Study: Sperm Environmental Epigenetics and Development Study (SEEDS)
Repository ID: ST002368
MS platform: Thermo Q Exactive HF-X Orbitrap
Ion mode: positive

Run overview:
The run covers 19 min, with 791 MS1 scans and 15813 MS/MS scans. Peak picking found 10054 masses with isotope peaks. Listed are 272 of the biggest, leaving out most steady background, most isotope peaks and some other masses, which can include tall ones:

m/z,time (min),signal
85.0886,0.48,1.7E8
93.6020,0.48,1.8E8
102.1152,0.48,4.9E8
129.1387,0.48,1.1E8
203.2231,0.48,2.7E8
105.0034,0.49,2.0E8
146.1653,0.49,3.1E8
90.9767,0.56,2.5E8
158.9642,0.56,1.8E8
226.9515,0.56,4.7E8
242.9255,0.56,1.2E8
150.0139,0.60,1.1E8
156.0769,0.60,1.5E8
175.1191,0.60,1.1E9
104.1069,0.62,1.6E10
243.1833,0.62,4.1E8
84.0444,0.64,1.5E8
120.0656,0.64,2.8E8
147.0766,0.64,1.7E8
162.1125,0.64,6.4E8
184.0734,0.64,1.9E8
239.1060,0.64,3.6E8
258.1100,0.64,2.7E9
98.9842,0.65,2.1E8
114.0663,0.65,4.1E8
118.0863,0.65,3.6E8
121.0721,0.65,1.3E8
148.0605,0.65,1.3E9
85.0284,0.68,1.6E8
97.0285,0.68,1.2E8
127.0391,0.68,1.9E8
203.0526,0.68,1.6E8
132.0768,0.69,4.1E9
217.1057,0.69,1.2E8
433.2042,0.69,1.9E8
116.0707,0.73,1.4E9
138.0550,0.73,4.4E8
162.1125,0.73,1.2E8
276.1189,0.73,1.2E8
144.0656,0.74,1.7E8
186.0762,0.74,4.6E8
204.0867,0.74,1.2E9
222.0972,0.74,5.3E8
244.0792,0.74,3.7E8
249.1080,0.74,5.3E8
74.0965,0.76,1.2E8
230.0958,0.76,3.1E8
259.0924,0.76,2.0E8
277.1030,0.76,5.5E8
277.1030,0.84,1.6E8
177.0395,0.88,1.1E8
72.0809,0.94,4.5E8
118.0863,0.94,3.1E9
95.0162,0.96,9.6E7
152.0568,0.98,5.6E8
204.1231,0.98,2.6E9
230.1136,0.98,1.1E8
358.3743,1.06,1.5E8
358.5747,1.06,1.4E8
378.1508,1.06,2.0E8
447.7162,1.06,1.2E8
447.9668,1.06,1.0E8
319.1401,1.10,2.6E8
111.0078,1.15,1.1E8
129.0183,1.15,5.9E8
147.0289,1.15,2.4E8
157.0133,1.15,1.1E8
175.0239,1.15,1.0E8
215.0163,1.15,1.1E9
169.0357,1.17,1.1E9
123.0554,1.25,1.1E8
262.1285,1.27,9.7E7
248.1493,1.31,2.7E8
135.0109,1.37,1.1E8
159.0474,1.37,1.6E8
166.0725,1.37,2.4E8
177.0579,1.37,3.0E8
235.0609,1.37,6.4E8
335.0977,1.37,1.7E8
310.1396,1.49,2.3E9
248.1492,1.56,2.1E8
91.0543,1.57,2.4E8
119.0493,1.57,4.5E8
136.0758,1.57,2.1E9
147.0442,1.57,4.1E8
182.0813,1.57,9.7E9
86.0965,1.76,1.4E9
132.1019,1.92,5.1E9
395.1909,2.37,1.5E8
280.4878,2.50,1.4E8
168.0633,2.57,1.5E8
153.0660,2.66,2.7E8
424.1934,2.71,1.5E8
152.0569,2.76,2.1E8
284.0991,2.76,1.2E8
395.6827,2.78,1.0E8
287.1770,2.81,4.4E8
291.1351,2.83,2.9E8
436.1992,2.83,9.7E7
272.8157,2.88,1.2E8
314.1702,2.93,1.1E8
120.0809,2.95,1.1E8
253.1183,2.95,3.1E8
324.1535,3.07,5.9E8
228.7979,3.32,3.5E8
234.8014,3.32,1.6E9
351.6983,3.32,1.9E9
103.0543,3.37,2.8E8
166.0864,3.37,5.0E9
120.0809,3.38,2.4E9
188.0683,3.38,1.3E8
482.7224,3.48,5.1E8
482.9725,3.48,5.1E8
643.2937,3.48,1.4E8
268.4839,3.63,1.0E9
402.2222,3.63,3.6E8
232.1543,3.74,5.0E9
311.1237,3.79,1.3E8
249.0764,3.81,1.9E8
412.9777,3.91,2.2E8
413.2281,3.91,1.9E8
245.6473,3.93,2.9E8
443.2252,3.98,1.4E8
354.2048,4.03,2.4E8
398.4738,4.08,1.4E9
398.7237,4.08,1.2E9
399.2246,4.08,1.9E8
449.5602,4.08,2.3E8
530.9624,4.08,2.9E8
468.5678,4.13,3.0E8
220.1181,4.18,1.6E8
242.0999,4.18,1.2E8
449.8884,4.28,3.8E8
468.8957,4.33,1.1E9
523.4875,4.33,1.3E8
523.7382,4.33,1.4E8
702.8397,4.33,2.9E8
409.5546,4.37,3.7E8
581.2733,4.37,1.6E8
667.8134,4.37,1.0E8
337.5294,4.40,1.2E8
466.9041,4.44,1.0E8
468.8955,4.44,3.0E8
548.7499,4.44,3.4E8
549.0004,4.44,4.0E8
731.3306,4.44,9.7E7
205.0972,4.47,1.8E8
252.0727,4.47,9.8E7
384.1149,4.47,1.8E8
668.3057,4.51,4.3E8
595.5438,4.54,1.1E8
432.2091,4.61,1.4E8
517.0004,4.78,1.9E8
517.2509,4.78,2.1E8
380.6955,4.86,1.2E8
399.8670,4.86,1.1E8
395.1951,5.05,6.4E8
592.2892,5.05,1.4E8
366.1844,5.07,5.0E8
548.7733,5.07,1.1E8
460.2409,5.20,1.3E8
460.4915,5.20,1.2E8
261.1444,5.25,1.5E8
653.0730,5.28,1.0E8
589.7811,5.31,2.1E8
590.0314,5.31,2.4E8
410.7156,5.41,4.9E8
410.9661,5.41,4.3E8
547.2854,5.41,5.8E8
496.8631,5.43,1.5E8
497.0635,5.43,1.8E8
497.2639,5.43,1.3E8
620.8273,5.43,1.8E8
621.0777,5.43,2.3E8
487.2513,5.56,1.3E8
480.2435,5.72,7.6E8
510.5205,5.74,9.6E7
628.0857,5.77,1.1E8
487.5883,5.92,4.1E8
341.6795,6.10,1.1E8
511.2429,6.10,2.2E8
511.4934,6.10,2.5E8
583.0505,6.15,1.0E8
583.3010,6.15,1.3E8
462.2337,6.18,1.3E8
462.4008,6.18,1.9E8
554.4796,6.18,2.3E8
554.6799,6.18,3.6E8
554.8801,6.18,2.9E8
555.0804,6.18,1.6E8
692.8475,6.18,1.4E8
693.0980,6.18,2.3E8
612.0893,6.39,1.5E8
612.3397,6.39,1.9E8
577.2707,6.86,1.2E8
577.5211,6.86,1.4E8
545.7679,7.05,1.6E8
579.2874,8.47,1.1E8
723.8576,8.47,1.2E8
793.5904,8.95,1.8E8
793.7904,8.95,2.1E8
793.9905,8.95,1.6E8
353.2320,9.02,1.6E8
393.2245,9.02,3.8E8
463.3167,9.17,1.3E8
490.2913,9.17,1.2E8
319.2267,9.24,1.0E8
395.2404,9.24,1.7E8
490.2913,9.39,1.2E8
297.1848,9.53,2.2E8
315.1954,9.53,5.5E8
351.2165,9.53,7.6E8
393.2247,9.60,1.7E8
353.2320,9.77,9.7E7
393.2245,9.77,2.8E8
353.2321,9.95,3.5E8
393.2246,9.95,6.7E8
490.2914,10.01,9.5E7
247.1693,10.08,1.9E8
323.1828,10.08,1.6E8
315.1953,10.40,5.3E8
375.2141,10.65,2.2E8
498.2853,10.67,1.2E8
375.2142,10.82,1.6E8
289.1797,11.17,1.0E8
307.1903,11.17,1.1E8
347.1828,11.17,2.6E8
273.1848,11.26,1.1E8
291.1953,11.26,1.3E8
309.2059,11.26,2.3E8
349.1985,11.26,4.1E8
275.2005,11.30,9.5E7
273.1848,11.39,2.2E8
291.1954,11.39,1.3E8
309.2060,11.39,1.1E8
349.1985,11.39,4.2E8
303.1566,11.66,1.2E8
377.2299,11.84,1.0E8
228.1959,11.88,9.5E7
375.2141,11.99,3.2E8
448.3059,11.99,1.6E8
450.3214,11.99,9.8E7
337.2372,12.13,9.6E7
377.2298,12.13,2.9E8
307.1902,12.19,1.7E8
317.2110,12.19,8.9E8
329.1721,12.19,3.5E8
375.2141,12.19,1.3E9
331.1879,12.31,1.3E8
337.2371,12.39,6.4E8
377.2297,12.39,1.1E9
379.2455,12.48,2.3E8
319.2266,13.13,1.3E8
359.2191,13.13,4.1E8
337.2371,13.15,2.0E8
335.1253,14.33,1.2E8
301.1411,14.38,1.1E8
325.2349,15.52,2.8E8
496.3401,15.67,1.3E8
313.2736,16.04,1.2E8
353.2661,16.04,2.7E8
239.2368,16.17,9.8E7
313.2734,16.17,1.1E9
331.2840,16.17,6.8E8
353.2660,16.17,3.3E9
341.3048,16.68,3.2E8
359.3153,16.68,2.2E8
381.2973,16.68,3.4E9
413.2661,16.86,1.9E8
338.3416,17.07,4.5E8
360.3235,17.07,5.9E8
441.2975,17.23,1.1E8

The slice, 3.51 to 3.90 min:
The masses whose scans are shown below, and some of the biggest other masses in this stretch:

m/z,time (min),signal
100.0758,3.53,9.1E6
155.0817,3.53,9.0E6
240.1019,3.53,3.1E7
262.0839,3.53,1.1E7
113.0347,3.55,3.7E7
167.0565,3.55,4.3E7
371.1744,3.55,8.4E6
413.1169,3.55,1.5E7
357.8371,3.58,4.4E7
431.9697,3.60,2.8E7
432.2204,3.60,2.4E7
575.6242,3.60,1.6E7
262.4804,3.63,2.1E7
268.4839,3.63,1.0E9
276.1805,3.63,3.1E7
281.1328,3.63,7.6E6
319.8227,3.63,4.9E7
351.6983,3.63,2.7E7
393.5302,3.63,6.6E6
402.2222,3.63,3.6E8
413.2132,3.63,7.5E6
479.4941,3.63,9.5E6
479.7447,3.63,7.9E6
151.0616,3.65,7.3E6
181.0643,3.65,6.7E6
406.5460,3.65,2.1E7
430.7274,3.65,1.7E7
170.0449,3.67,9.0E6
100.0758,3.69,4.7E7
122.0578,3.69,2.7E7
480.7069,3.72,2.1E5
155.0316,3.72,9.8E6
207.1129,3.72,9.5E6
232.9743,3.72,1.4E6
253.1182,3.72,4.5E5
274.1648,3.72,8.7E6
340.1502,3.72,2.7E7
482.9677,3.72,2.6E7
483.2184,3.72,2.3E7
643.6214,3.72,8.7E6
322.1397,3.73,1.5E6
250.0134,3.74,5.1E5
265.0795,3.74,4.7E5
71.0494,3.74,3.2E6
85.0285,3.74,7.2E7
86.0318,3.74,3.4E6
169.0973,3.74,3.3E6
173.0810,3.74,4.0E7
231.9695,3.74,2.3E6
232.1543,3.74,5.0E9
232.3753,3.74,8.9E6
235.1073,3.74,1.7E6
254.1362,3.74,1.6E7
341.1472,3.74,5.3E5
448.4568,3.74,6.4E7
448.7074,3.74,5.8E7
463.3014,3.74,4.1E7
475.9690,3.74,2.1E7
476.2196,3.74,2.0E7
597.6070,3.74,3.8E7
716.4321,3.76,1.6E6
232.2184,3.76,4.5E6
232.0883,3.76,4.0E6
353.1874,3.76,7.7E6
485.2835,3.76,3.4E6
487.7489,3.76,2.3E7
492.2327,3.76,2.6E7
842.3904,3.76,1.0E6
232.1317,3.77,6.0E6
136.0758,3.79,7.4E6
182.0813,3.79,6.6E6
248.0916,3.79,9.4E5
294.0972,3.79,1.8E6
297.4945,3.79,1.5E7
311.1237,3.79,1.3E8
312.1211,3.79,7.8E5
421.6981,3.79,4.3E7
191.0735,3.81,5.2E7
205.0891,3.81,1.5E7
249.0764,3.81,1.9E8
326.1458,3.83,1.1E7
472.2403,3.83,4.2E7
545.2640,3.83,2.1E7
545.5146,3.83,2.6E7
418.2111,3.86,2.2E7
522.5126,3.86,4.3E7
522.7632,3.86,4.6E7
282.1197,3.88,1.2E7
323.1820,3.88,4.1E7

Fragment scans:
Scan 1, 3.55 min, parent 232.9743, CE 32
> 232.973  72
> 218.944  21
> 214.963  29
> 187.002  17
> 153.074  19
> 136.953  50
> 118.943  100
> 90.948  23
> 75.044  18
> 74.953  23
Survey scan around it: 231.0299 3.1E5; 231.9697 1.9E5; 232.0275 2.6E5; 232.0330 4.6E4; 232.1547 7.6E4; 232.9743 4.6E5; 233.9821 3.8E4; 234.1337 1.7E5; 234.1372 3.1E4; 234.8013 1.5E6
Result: Mass differences fit H2O to 214.963. No confident formula. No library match.

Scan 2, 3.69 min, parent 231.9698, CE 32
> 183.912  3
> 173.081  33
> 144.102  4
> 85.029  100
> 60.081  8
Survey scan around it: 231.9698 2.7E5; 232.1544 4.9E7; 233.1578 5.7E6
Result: Reads as inorganic or metal-containing ion. This scan alone may not settle the call. Estimated probability 0.78. The spectrum may be mixed.

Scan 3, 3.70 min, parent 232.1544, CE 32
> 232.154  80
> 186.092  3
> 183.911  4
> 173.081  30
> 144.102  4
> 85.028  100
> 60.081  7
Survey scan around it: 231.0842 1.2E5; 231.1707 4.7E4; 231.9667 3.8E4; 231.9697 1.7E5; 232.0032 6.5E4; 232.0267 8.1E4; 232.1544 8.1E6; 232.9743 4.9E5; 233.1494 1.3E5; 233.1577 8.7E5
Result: acylcarnitine; CAR 4:0; C11H21NO4; [M+H]+.
Annotated peaks: 232.154: C11H22NO4+ precursor | 173.081: C8H13O4+ (C3H9N lost) | 85.028: C4H5O2+ (C7H17NO2 lost) | 60.081: C3H10N+ (C8H12O4 lost)

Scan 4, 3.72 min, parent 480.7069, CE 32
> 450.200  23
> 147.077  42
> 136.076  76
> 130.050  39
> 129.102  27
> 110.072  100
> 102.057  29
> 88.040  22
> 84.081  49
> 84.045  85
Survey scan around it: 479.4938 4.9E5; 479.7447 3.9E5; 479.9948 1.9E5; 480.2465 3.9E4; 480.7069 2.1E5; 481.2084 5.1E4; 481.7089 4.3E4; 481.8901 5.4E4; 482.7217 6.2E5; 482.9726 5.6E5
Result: Small ions: 147.077 C5H11N2O3+, 136.076 C8H10NO+, 130.050 C5H8NO3+, 129.102 C6H13N2O+, 88.040 C3H6NO2+, 84.081 C5H10N+, 84.045 C4H6NO+. Often a marker: 136.076 (tyrosine immonium), 84.081 (lysine or pipecolate immonium), 84.045 (glutamate or glutamine fragment); isomers are possible. No confident formula. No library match. The spectrum may be mixed.

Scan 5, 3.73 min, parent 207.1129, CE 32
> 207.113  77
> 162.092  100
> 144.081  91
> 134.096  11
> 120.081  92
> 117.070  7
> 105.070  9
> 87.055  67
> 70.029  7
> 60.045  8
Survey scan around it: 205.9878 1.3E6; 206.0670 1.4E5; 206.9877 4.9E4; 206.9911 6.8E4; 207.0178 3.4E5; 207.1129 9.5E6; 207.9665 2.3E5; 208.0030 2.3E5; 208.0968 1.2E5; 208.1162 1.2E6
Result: Composition C11H15N2O2+; not identified further. Possibly formed in the source. Estimated probability 0.99.
Annotated peaks: 207.113: C11H15N2O2+ precursor | 162.092: C10H12NO+ (CH3NO lost) | 144.081: C10H10N+ (CH5NO2 lost) | 134.096: C9H12N+ (C2H3NO2 lost) | 120.081: C8H10N+ (C3H5NO2 lost) | 117.070: C9H9+ (C2H6N2O2 lost) | 105.070: C8H9+ (C3H6N2O2 lost) | 87.055: C3H7N2O+ (C8H8O lost) | 70.029: C3H4NO+ (C8H11NO lost) | 60.045: C2H6NO+ (C9H9NO lost)

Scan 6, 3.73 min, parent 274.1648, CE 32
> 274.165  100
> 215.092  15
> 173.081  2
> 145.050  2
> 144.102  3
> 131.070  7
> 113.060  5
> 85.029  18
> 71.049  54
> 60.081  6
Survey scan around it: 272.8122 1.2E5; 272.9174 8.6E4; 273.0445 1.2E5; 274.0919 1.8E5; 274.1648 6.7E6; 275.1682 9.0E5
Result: Ion C13H24NO5+, likely [M+H]+ of C13H23NO5; structure open. Estimated probability 0.72.
Annotated peaks: 274.165: C13H24NO5+ precursor | 215.092: C10H15O5+ (C3H9N lost) | 144.102: C7H14NO2+ (C6H10O3 lost) | 131.070: C6H11O3+ (C7H13NO2 lost) | 113.060: C6H9O2+ (C7H15NO3 lost) | 85.029: C4H5O2+ (C9H19NO3 lost) | 71.049: C4H7O+ | 60.081: C3H10N+

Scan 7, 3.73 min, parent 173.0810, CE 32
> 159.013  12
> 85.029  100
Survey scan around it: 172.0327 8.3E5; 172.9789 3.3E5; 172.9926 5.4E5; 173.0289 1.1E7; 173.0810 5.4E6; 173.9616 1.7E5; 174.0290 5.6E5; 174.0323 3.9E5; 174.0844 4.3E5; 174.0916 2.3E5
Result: Appears at about the same time as scan 3, whose fragments include this mass, so it may be a piece broken off in the ion source. Without that clue: Composition C8H13O4+; not identified further. Possibly formed in the source. Estimated probability 0.94.
Annotated peaks: 85.029: C4H5O2+ (C4H8O2 lost)

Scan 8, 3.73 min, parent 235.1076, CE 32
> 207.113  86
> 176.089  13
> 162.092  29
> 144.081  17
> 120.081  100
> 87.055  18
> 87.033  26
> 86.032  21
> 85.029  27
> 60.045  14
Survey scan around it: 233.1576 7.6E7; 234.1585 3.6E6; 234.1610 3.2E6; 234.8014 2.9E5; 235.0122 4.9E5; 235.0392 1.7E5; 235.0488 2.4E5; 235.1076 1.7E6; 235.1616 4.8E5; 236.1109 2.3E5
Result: Composition C12H15N2O3+; not identified further. Estimated probability 1.00. Likely class: Carboxylic acids and derivatives. Possibly formed in the source.
Annotated peaks: 207.113: C11H15N2O2+ (CO lost) | 162.092: C10H12NO+ (C2H3NO2 lost) | 144.081: C10H10N+ (C2H5NO3 lost) | 120.081: C8H10N+ (C4H5NO3 lost) | 87.055: C3H7N2O+ (C9H8O2 lost) | 85.029: C4H5O2+ (C8H10N2O lost) | 60.045: C2H6NO+ (C10H9NO2 lost)

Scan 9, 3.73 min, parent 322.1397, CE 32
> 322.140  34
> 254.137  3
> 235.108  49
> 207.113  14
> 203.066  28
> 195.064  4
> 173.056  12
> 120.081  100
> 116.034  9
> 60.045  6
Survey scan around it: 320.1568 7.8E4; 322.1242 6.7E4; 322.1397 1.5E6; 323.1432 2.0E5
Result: Best ion formula, uncertain: C15H20N3O5+. Estimated probability 0.87.
Annotated peaks: 322.140: C15H20N3O5+ precursor | 235.108: C12H15N2O3+ (C3H5NO2 lost) | 207.113: C11H15N2O2+ (C4H5NO3 lost) | 203.066: C7H11N2O5+ (C8H9N lost) | 173.056: C6H9N2O4+ (C9H11NO lost) | 120.081: C8H10N+ | 116.034: C4H6NO3+ | 60.045: C2H6NO+

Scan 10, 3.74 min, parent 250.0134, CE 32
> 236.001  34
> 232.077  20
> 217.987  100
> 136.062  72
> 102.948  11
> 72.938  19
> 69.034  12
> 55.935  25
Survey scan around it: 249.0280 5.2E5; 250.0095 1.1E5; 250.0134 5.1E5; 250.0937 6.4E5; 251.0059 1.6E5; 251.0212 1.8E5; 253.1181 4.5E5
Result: Mass differences fit CH4O to 217.987. Small ions: 69.034 C4H5O+. No confident formula. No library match. The spectrum may be mixed.

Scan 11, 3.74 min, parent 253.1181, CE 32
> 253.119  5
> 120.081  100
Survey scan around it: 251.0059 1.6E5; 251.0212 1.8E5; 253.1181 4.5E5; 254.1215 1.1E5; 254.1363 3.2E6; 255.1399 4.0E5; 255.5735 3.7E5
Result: Composition C12H17N2O4+; not identified further. Estimated probability 0.98. Likely class: Carboxylic acids and derivatives.
Annotated peaks: 253.119: C12H17N2O4+ precursor | 120.081: C8H10N+ (C4H7NO4 lost)
Chance of each structure for C12H16N2O4 [M+H]+: Ser-phe, NC(CO)C(=O)NC(Cc1ccccc1)C(=O)O (0.08) | H-Phe-Ser-OH, NC(Cc1ccccc1)C(=O)NC(CO)C(=O)O (0.06) | other (0.86)

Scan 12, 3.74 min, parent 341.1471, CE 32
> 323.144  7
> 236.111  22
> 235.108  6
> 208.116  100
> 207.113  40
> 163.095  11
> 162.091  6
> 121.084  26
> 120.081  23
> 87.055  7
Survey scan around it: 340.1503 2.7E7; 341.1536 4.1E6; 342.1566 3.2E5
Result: Ion C14H21N4O6+, likely [M+H]+ of C14H20N4O6; structure open. This scan alone may not settle the call. Estimated probability 0.83. The spectrum may be mixed.
Annotated peaks: 235.108: C12H15N2O3+ (C2H6N2O3 lost) | 207.113: C11H15N2O2+ (C3H6N2O4 lost) | 162.091: C10H12NO+ (C4H9N3O5 lost) | 120.081: C8H10N+ | 87.055: C3H7N2O+
Chance of each structure for C14H20N4O6 [M+H]+: NC(=O)CC(NC(=O)C1CCC(=O)N1)C(=O)N1CCCC1C(=O)O (in silico) (0.13) | other (0.87)

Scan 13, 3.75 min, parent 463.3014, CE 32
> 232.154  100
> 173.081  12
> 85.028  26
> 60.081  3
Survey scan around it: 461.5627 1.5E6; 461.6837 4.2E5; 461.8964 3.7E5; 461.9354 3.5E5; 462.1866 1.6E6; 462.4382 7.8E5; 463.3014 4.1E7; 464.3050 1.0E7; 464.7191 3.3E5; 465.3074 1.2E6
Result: Elutes with scan 3, and the two masses fit one molecule, C11H21NO4, as [M+H]+ there and [2M+H]+ here. That would make the ion C22H43N2O8+.
Annotated peaks: 232.154: C11H22NO4+ | 173.081: C8H13O4+ | 85.028: C4H5O2+

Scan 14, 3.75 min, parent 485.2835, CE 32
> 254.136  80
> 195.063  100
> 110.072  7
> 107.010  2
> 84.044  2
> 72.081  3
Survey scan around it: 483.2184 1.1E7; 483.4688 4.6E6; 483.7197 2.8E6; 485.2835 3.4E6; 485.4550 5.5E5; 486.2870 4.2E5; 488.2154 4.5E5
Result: Appears at about the same time as scan 3, and together they fit one molecule, C11H21NO4, as [M+H]+ there and [2M+Na]+ here. So this ion is probably C22H42N2NaO8+.
Annotated peaks: 254.136: C11H21NNaO4+ | 195.063: C8H12NaO4+

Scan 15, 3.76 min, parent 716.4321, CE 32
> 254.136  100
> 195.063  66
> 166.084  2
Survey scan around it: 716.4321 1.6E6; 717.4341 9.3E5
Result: Candidate ion formulas, none certain: C38H63NNaO10+, score 0.16. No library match.

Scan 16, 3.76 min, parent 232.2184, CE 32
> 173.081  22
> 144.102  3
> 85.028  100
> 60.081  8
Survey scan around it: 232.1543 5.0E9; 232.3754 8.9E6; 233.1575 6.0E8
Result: No confident formula. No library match. The spectrum may be mixed.

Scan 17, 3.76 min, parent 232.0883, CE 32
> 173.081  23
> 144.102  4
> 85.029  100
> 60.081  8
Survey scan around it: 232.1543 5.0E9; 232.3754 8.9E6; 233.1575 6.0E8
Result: Candidate ion formulas, none certain: C5H19N3O3PS+, score 0.09. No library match. The spectrum may be mixed.

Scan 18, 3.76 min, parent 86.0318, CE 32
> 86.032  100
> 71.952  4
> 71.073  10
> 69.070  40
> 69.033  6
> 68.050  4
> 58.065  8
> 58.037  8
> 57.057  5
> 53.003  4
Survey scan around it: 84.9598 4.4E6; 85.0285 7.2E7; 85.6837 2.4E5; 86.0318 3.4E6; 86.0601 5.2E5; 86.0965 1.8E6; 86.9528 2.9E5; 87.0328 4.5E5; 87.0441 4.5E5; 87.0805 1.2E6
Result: Mass differences fit CO to 58.037. No confident formula. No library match.

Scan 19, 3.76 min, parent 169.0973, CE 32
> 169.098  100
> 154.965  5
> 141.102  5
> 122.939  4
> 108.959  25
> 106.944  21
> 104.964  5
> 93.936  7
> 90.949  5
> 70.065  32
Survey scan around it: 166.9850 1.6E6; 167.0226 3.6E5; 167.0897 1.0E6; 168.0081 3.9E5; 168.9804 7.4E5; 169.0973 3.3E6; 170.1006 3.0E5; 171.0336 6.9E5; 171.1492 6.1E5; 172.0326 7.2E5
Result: Tentatively Cyclo(-Ala-Pro), CC1N=C(O)C2CCCN2C1=O (C8H12N2O2, [M+H]+).

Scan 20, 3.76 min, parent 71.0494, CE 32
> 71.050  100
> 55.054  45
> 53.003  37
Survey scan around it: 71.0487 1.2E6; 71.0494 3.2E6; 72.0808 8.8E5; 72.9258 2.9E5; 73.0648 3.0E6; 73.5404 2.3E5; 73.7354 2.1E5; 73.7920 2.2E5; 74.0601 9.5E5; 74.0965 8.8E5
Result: Comes out with scan 6, which has this ion among its fragments, so it may be a piece broken off in the ion source. From this scan alone: Best ion formula, uncertain: C4H7O+. Possibly formed in the source.

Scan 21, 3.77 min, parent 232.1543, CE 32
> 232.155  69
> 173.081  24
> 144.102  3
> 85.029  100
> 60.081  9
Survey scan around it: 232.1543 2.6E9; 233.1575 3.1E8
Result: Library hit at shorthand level: CAR 4:0 | C11H22NO4 | [M]+. Belongs to acylcarnitine.
Annotated peaks: 232.155: C11H22NO4+ precursor | 173.081: C8H13O4+ (C3H9N lost) | 144.102: C7H14NO2+ (C4H8O2 lost) | 85.029: C4H5O2+ (C7H17NO2 lost) | 60.081: C3H10N+ (C8H12O4 lost)

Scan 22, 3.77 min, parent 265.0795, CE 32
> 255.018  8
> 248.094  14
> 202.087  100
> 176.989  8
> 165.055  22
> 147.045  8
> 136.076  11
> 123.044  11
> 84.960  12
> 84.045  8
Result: Composition C10H14N2NaO5+; not identified further. This scan alone may not settle the call. Much of the strong signal is not assigned to this ion.

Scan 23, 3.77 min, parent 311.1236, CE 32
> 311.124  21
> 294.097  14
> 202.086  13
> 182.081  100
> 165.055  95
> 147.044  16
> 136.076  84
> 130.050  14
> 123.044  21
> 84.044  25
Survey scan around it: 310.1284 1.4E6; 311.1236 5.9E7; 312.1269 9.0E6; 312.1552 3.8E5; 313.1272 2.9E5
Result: [M+H]+ of Glutamyltyrosine (C14H18N2O6); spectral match. O=C(CCC(N)C(=O)O)NC(Cc1ccc(O)cc1)C(=O)O.
Annotated peaks: 311.124: C14H19N2O6+ precursor | 294.097: C14H16NO6+ (NH3 lost) | 202.086: C12H12NO2+ (C2H7NO4 lost) | 182.081: C9H12NO3+ (C5H7NO3 lost) | 165.055: C9H9O3+ (C5H10N2O3 lost) | 147.044: C9H7O2+ (C5H12N2O4 lost) | 136.076: C8H10NO+ tyrosine immonium | 130.050: C5H8NO3+ (C9H11NO3 lost) | 123.044: C7H7O2+ (C7H12N2O4 lost) | 84.044: C4H6NO+

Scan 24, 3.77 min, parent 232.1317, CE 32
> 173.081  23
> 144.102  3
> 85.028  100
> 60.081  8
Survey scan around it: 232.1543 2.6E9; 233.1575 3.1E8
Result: Small ions: 173.081 C8H13O4+, 85.028 C4H5O2+, 60.081 C3H10N+. Often a marker: 85.028 (the acylcarnitine marker); isomers are possible. No confident formula. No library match. The spectrum may be mixed.

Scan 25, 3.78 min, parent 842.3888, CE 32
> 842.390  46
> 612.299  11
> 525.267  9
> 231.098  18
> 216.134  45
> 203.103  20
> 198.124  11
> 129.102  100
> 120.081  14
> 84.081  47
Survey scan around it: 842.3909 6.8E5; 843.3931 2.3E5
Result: Small ions: 129.102 C6H13N2O+, 120.081 C8H10N+, 84.081 C5H10N+. Often a marker: 84.081 (lysine or pipecolate immonium); isomers are possible. No confident formula. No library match.

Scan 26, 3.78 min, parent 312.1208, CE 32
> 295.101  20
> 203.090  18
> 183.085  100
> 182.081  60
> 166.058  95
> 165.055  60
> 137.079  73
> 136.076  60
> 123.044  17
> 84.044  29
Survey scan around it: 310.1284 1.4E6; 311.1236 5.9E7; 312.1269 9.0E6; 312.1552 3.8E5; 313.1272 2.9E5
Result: Small ions: 136.076 C8H10NO+, 123.044 C7H7O2+, 84.044 C4H6NO+. Often a marker: 136.076 (tyrosine immonium), 84.044 (glutamate or glutamine fragment); isomers are possible. No confident formula. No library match. The spectrum may be mixed.

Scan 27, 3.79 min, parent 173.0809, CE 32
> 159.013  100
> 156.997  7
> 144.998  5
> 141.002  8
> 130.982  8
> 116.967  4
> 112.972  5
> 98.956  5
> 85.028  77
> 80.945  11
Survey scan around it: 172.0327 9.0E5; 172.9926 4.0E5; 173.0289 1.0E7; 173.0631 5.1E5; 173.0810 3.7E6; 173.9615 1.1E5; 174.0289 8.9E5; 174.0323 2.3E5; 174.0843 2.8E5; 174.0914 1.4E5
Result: Appears at about the same time as scan 3, which has this ion among its fragments, so it may be a piece broken off in the ion source. Going by this scan only: Composition C8H13O4+; not identified further. This scan alone may not settle the call. Much of the strong signal is not assigned to this ion. The spectrum may be mixed.

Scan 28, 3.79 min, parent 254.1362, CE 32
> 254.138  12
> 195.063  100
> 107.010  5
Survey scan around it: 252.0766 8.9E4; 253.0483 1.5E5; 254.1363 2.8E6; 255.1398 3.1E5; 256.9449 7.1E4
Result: Elutes with scan 3, and together they fit one molecule, C11H21NO4, as [M+H]+ there and [M+Na]+ here. Tentatively the lipid CAR 4:0 (C11H21NO4, [M+Na]+). Estimated probability 0.52.
Annotated peaks: 254.138: C11H21NNaO4+ precursor | 195.063: C8H12NaO4+ (C3H9N lost) | 107.010: C4H4NaO2+ (C7H17NO2 lost)

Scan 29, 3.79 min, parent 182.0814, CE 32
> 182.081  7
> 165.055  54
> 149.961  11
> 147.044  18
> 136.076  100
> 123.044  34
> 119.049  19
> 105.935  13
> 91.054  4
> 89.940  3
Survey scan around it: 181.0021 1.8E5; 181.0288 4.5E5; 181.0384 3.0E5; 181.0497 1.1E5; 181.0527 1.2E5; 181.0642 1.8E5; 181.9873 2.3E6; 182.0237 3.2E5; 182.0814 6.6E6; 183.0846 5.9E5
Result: Appears at about the same time as scan 23, which has this ion among its fragments, so it may be a piece formed before the scan. From this scan alone: [M+H]+, C9H11NO3, NC(Cc1ccc(O)cc1)C(=O)O, Tyrosine [level 2].
Annotated peaks: 182.081: C9H12NO3+ precursor | 165.055: C9H9O3+ (NH3 lost) | 147.044: C9H7O2+ (H2O + NH3 lost) | 136.076: C8H10NO+ (CH2O2 lost) | 123.044: C7H7O2+ (C2H5NO lost) | 119.049: C8H7O+ (CH5NO2 lost) | 91.054: C7H7+ (C2H5NO3 lost)

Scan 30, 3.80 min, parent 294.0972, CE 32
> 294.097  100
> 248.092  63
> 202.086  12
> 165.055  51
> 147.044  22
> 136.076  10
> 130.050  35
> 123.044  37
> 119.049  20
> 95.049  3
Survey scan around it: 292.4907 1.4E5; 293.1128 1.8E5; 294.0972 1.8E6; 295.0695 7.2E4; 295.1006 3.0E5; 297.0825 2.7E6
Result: Elutes with scan 23, and the two masses fit one molecule, C14H18N2O6, as [M+H]+ there and [M+H-NH3]+ here. The ion is then C14H16NO6+.
Annotated peaks: 294.097: C14H16NO6+ precursor | 248.092: C13H14NO4+ (CH2O2 lost) | 202.086: C12H12NO2+ (C2H4O4 lost) | 165.055: C9H9O3+ (C5H7NO3 lost) | 147.044: C9H7O2+ (C5H9NO4 lost) | 130.050: C5H8NO3+ (C9H8O3 lost) | 123.044: C7H7O2+ (C7H9NO4 lost) | 119.049: C8H7O+ (C6H9NO5 lost)

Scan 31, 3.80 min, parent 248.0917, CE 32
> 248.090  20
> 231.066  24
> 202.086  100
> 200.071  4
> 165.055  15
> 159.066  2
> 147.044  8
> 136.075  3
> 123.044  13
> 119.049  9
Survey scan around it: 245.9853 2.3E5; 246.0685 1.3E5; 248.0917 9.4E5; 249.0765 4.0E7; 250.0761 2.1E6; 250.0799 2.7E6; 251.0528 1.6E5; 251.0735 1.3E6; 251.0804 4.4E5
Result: Composition C13H14NO4+; not identified further. Estimated probability 0.95. Likely class: Carboxylic acids and derivatives.
Annotated peaks: 248.090: C13H14NO4+ precursor | 231.066: C13H11O4+ (NH3 lost) | 202.086: C12H12NO2+ (CH2O2 lost) | 165.055: C9H9O3+ (C4H5NO lost) | 147.044: C9H7O2+ (C4H7NO2 lost) | 123.044: C7H7O2+ (C6H7NO2 lost) | 119.049: C8H7O+ (C5H7NO3 lost)

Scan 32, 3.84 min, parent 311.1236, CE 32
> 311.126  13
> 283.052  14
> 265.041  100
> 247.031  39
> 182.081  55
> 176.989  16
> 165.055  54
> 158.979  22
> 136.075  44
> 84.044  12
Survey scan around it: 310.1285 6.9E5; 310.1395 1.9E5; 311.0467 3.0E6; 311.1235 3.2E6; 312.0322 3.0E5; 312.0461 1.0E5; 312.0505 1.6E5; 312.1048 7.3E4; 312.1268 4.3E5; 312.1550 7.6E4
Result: Tentatively Glutamyltyrosine, NC(CCC(=O)NC(Cc1ccc(O)cc1)C(=O)O)C(=O)O (C14H18N2O6, [M+H]+). The spectrum may be mixed.

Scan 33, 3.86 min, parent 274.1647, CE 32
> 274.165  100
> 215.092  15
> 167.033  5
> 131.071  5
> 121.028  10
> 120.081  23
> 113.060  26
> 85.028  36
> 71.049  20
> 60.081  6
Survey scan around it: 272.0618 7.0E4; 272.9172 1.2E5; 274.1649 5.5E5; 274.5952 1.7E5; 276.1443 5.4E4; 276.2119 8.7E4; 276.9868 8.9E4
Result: Tentatively the lipid CAR 6:1;O (C13H23NO5, [M+H]+). Estimated probability 0.56.
Annotated peaks: 274.165: C13H24NO5+ precursor | 215.092: C10H15O5+ (C3H9N lost) | 131.071: C6H11O3+ (C7H13NO2 lost) | 121.028: C7H5O2+ | 120.081: C8H10N+ | 113.060: C6H9O2+ (C7H15NO3 lost) | 85.028: C4H5O2+ (C9H19NO3 lost) | 71.049: C4H7O+ | 60.081: C3H10N+

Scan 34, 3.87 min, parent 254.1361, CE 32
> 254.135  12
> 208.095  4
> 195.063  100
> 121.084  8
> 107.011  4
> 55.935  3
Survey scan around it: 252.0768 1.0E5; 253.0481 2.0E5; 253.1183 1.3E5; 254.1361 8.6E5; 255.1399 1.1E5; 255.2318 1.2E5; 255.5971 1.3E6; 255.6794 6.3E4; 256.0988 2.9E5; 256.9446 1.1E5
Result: Comes out with scan 3, and together they fit one molecule, C11H21NO4, as [M+H]+ there and [M+Na]+ here. So this ion is probably C11H21NNaO4+.
Annotated peaks: 254.135: C11H21NNaO4+ precursor | 208.095: C9H15NNaO3+ (C2H6O lost) | 195.063: C8H12NaO4+ (C3H9N lost) | 107.011: C4H4NaO2+ (C7H17NO2 lost)

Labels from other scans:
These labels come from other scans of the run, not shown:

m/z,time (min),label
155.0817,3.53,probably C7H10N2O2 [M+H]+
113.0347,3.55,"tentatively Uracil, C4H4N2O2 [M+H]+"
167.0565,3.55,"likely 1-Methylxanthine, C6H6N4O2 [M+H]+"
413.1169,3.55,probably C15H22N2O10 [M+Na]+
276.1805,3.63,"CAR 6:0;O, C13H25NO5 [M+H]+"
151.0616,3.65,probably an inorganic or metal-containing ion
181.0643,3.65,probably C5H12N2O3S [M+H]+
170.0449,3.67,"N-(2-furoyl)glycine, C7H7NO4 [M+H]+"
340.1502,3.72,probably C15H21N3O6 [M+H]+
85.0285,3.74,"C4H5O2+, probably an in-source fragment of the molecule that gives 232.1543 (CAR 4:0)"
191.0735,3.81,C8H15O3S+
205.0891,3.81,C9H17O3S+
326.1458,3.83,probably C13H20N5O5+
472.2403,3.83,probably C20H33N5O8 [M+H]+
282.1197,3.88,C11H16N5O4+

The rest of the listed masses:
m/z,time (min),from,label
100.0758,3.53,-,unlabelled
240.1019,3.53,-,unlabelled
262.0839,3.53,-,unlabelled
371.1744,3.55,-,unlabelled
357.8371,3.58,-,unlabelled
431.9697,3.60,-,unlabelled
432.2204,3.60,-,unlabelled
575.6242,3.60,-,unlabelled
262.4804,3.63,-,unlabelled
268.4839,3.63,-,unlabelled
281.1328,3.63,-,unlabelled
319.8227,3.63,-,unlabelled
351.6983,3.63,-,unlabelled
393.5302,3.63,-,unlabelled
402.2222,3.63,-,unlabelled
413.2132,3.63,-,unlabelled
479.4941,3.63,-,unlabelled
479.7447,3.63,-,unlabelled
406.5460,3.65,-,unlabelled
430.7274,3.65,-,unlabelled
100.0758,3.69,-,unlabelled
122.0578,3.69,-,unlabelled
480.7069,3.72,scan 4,unlabelled
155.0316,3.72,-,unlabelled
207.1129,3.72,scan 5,C11H15N2O2+
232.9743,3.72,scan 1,unlabelled
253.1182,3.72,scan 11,C12H17N2O4+
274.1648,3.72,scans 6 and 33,"tentatively CAR 6:1;O, C13H23NO5 [M+H]+"
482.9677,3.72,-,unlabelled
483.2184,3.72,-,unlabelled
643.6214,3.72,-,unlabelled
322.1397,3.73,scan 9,tentatively C15H20N3O5+
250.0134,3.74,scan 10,unlabelled
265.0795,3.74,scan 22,probably C10H14N2NaO5+ (the spectrum may be mixed)
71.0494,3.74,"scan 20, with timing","C4H7O+, probably an in-source fragment of the molecule that gives 274.1648 (tentatively CAR 6:1;O)"
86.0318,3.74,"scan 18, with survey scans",probably an isotope peak of 85.0285
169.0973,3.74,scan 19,"tentatively Cyclo(-Ala-Pro), C8H12N2O2 [M+H]+"
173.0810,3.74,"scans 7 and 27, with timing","C8H13O4+, probably an in-source fragment of the molecule that gives 232.1543 (CAR 4:0)"
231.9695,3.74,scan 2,probably an inorganic or metal-containing ion
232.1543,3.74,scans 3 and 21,"CAR 4:0, C11H21NO4 [M+H]+"
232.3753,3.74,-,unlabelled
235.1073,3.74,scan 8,C12H15N2O3+
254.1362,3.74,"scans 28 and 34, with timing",probably [M+Na]+ of the molecule that gives 232.1543 (CAR 4:0)
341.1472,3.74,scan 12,probably C14H20N4O6 [M+H]+ (the spectrum may be mixed)
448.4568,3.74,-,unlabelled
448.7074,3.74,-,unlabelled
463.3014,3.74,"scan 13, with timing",probably [2M+H]+ of the molecule that gives 232.1543 (CAR 4:0)
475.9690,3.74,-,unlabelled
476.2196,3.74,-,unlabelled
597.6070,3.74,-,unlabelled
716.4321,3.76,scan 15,unlabelled
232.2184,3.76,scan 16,unlabelled
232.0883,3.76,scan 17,unlabelled
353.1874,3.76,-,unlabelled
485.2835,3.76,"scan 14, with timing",probably [2M+Na]+ of the molecule that gives 232.1543 (CAR 4:0)
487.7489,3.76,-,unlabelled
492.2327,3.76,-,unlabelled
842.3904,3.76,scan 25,unlabelled
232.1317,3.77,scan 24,unlabelled
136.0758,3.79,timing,probably an in-source fragment of the molecule that gives 311.1237 (putatively Glutamyltyrosine)
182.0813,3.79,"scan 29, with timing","putatively Tyrosine, C9H11NO3 [M+H]+, though it may just be an in-source fragment of the molecule that gives 311.1237 (putatively Glutamyltyrosine)"
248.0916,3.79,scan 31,C13H14NO4+
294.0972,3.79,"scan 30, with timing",probably [M+H-NH3]+ of the molecule that gives 311.1237 (putatively Glutamyltyrosine)
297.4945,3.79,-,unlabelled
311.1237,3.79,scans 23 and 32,"putatively Glutamyltyrosine, C14H18N2O6 [M+H]+"
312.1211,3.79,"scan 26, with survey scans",probably an isotope peak of 311.1237
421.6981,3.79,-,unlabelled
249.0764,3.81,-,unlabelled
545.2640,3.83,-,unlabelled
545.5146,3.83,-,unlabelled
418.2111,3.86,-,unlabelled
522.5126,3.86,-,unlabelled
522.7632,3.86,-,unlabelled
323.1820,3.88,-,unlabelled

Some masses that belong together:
- At 3.72 min, 2 masses probably come from one molecule, tentatively CAR 6:1;O (C13H23NO5): 274.1648 [M+H]+ and 71.0494 fragment.
- At 3.74 min, 6 masses probably come from one molecule, CAR 4:0 (C11H21NO4): 232.1543 [M+H]+, 254.1362 [M+Na]+, 463.3014 [2M+H]+, 485.2835 [2M+Na]+, 85.0285 fragment and 173.0810 fragment.
- At 3.79 min, 3 masses probably come from one molecule, putatively Glutamyltyrosine (C14H18N2O6): 311.1237 [M+H]+, 294.0972 [M+H-NH3]+ and 136.0758 fragment.